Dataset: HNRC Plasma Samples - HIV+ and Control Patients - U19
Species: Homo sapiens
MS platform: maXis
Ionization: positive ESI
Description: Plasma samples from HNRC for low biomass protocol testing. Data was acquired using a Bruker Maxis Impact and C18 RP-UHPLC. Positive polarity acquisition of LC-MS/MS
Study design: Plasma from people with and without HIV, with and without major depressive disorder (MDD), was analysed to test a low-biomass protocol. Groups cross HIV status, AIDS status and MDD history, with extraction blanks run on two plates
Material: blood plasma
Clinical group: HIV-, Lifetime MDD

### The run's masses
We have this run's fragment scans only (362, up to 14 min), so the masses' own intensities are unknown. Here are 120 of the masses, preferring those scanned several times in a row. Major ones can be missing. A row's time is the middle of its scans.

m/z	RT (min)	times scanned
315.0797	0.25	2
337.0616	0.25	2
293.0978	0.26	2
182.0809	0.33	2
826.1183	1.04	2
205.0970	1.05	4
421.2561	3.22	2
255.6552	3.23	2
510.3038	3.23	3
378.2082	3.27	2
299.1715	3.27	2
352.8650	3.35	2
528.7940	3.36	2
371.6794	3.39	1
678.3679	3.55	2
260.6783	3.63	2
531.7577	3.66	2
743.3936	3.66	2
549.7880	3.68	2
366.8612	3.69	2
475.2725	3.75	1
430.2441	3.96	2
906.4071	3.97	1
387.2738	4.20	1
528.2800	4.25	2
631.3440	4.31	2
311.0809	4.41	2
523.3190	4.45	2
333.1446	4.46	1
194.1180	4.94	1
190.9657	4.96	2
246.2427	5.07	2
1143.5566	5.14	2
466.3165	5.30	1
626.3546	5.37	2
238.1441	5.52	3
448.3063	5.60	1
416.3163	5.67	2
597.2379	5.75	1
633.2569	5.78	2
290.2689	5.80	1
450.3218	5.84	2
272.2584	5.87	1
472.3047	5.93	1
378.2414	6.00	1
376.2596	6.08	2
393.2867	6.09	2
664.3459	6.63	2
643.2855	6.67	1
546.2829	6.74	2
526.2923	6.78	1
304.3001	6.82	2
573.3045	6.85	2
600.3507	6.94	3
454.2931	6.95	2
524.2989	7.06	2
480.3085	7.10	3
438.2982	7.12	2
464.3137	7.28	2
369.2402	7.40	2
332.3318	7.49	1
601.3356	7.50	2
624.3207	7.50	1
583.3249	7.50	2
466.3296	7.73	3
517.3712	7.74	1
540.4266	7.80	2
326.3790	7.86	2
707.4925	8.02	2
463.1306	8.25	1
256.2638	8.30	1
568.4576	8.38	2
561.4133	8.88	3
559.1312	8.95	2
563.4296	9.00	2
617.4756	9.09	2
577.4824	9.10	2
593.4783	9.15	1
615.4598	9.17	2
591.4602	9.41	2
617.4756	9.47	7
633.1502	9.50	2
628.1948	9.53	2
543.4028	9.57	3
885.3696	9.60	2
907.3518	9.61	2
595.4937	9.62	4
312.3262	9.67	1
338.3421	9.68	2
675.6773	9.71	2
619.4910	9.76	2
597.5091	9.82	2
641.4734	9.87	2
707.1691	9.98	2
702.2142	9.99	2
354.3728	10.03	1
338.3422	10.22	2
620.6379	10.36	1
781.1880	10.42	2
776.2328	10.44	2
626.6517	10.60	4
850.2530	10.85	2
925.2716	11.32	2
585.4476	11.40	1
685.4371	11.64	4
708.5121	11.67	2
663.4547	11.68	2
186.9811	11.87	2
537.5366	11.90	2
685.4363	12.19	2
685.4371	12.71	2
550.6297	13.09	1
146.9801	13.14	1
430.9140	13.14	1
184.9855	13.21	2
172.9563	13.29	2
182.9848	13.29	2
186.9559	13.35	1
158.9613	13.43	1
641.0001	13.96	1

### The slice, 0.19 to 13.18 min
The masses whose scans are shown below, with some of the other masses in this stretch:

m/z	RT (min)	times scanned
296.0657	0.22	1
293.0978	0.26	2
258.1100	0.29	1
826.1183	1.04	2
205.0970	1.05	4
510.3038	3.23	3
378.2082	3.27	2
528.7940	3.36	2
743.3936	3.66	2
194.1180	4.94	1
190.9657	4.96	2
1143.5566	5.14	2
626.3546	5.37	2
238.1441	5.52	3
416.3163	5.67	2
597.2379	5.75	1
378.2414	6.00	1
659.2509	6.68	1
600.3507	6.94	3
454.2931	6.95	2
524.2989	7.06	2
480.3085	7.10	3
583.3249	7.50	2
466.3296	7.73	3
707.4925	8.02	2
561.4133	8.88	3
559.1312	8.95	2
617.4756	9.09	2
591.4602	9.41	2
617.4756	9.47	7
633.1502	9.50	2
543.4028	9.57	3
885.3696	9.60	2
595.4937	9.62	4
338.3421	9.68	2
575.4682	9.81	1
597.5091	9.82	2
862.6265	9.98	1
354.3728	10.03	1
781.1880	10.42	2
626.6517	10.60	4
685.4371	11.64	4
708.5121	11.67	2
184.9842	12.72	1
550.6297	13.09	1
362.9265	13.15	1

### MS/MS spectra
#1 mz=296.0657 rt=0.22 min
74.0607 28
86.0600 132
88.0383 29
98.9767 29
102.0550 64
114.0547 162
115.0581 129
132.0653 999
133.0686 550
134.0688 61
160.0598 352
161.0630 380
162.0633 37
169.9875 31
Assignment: Fragments with one fitting formula: 132.0653 C5H10NO3+, 114.0547 C5H8NO2+, 102.0550 C4H8NO2+, 86.0600 C4H8NO+. Formula: undetermined. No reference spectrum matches.

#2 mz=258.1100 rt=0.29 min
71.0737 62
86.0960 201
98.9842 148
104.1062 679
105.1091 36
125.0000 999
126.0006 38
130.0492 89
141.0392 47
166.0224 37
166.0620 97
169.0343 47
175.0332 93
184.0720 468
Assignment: [M+H]+ of Glycero-3-phosphocholine (C8H20NO6P); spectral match. C[N+](C)(C)CCOP(=O)([O-])OCC(O)CO The isomer LPE O-3:0 (CCCOCC(O)COP(=O)(O)OCCN) fits about as well. Class: Glycerophospholipids.
Peak formulas, by exact mass:
86.0960 C5H12N+
98.9842 H4O4P+
104.1062 C5H14NO+
125.0000 C2H6O4P+
166.0620 C5H13NO3P+

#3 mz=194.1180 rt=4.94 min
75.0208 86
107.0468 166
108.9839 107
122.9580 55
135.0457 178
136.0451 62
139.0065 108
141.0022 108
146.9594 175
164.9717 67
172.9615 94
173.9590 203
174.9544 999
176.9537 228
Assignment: Tentative composition C11H16NO2+. This spectrum alone may not be enough to confirm it. Some main peaks are unassigned, so the spectrum may be mixed.

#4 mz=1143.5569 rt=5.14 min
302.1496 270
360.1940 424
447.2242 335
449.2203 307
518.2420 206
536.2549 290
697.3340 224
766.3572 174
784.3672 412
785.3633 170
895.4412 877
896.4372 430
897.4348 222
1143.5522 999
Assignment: Tentatively CSCCC(NC(=O)C1CCCN1C(=O)C(CO)NC(=O)C(Cc1ccccc1)NC(=O)C(Cc1ccccc1)NC(=O)CNC(=O)C1CCCN1C(=O)C(Cc1ccccc1)NC(=O)C(N)C(C)O)C(=O)NC(CC(C)C)C(=O)O or a related isomer (C57H78N10O13S, [M+H]+). Confidence 0.51.
Structure candidates for C57H78N10O13S [M+H]+, most likely first:
CSCCC(NC(=O)C1CCCN1C(=O)C(CO)NC(=O)C(Cc1ccccc1)NC(=O)C(Cc1ccccc1)NC(=O)CNC(=O)C1CCCN1C(=O)C(Cc1ccccc1)NC(=O)C(N)C(C)O)C(=O)NC(CC(C)C)C(=O)O 0.11
not listed 0.89

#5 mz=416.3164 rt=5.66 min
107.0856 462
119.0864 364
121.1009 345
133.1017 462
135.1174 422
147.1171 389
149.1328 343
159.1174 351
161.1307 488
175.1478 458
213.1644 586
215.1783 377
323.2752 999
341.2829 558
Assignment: Ion formula C26H42NO3+; adduct and structure open. Confidence 1.00. Likely class: Steroids and steroid derivatives.
Peak formulas, by exact mass:
107.0856 C8H11+
119.0864 C9H11+
121.1009 C9H13+
133.1017 C10H13+
135.1174 C10H15+
147.1171 C11H15+
149.1328 C11H17+
159.1174 C12H15+
175.1478 C13H19+
213.1644 C16H21+
215.1783 C16H23+
341.2829 C24H37O+

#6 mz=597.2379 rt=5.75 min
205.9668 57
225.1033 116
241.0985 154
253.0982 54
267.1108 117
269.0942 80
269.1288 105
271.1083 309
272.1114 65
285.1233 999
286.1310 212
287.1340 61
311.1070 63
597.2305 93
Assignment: Tentative composition C33H33N4O7+. Confidence 0.83.
Peak formulas, by exact mass:
225.1033 C14H13N2O+
253.0982 C15H13N2O2+
267.1108 C13H17NO5+•
269.1288 C16H17N2O2+
271.1083 C15H15N2O3+
285.1233 C16H17N2O3+
286.1310 C16H18N2O3+•
311.1070 C22H15O2+
597.2305 C33H33N4O7+ (precursor)

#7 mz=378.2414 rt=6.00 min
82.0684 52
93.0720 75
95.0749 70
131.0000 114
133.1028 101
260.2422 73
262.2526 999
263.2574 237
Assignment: Tentative composition C18H37NO5P+. This scan alone may not settle the call.

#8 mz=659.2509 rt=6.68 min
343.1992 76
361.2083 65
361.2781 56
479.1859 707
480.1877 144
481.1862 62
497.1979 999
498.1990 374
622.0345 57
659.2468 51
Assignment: Precursor loses C6H10O5 to 497.1979, C6H12O6 to 479.1859. Formula: undetermined. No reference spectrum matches.

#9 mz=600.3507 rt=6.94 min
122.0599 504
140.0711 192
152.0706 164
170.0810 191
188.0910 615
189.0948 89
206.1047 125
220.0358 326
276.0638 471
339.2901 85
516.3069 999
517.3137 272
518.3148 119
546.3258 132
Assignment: Fragments with one fitting formula: 152.0706 C8H10NO2+, 140.0711 C7H10NO2+, 122.0599 C7H8NO+. Formula: undetermined. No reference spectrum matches.

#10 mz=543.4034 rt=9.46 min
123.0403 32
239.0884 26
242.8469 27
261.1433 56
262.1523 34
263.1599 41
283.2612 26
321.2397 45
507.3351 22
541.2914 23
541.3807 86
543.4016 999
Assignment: Tentative composition C32H56NaO5+. This scan alone may not settle the call.

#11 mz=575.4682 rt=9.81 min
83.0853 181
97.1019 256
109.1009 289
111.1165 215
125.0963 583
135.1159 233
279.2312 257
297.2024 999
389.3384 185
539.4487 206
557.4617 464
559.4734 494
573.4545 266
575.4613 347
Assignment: Tentative composition C36H63O5+.

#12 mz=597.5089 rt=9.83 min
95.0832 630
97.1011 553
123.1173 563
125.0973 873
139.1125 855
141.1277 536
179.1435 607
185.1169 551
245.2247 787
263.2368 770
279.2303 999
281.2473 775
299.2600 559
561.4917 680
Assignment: Tentative composition C36H69O6+.

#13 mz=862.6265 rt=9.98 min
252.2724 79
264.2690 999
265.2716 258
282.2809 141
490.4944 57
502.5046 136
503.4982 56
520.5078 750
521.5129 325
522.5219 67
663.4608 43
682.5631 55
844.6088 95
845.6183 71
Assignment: Tentative composition C46H88NO13+. This spectrum alone may not be enough to confirm it. Confidence 0.63.
Peak formulas, by exact mass:
264.2690 C18H34N+
520.5078 C34H66NO2+
522.5219 C34H68NO2+
682.5631 C40H76NO7+

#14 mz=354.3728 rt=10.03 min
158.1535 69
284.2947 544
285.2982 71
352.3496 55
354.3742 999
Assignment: Ion C23H48NO+, likely [M+H]+ of C23H47NO; structure open. Confidence 0.86. Likely class: Fatty Acyls.
Peak formulas, by exact mass:
158.1535 C9H20NO+
284.2947 C18H38NO+
354.3742 C23H48NO+ (precursor)
Structure candidates for C23H47NO [M+H]+, most likely first:
amylamine-C18:0, CCCCCCCCCCCCCCCCCC(=O)NCCCCC 0.22
N-(3-methylbutyl)octadecanamide, CCCCCCCCCCCCCCCCCC(=O)NCCC(C)C 0.08
N-pentan-3-yloctadecanamide, CCCCCCCCCCCCCCCCCC(=O)NC(CC)CC 0.05
not listed 0.65

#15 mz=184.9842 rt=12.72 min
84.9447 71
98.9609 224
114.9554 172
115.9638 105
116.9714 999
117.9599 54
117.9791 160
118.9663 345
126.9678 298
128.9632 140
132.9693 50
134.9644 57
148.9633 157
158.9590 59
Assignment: Reads as inorganic or metal-containing ion. Confidence 0.80.

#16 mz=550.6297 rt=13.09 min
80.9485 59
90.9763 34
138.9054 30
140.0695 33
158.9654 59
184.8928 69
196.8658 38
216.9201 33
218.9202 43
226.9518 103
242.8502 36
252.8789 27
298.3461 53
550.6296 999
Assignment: Reads as inorganic or metal-containing ion. Confidence 0.80.

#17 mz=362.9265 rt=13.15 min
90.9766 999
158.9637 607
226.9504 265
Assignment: Reads as salt cluster ion. Confidence 0.80.

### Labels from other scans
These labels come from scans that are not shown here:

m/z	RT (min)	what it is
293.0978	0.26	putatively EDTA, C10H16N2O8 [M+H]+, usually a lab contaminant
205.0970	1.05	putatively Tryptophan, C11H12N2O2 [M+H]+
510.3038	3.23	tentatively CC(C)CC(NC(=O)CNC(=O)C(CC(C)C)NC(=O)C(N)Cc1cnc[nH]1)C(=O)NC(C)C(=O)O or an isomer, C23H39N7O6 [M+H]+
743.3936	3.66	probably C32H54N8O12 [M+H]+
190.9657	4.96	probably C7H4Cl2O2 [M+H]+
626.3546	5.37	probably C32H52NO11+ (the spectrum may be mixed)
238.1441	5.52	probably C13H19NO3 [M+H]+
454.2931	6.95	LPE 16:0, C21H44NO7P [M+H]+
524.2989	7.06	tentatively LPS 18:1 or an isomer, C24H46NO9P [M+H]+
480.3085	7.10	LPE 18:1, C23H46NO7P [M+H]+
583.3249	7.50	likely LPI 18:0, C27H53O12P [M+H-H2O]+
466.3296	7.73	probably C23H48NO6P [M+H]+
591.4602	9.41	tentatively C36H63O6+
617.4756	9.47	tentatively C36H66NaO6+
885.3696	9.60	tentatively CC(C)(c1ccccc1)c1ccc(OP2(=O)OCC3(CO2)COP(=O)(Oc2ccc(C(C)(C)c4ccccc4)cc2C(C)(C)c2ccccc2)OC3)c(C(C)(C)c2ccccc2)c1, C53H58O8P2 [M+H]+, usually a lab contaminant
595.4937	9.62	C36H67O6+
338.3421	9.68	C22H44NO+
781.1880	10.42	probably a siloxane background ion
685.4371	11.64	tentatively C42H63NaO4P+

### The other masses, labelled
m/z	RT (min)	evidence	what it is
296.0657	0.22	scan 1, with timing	probably [M+K]+ of the molecule that gives 258.1100 (putatively Glycero-3-phosphocholine or an isomer)
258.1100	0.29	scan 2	putatively Glycero-3-phosphocholine or an isomer, C8H20NO6P [M+H]+
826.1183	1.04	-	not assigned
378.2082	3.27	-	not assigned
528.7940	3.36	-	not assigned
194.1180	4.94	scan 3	tentatively C11H16NO2+ (the spectrum may be mixed)
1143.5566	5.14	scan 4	tentatively CSCCC(NC(=O)C1CCCN1C(=O)C(CO)NC(=O)C(Cc1ccccc1)NC(=O)C(Cc1ccccc1)NC(=O)CNC(=O)C1CCCN1C(=O)C(Cc1ccccc1)NC(=O)C(N)C(C)O)C(=O)NC(CC(C)C)C(=O)O or an isomer, C57H78N10O13S [M+H]+
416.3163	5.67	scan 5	C26H42NO3+
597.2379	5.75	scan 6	tentatively C33H33N4O7+
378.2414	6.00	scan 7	tentatively C18H37NO5P+
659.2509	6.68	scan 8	not assigned
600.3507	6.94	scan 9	not assigned
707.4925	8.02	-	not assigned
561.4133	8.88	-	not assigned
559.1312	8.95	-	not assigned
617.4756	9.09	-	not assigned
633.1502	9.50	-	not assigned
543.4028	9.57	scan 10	tentatively C32H56NaO5+
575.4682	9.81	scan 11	tentatively C36H63O5+
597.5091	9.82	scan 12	tentatively C36H69O6+
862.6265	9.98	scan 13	tentatively C46H88NO13+
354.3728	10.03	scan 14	probably C23H47NO [M+H]+
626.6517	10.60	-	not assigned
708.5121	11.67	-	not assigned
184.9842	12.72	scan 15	probably an inorganic or metal-containing ion
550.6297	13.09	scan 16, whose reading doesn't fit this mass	not assigned
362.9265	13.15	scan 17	probably a salt cluster ion

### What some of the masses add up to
- At 0.29 min, 2 masses probably come from one molecule, putatively Glycero-3-phosphocholine or an isomer (C8H20NO6P): 258.1100 [M+H]+ and 296.0657 [M+K]+.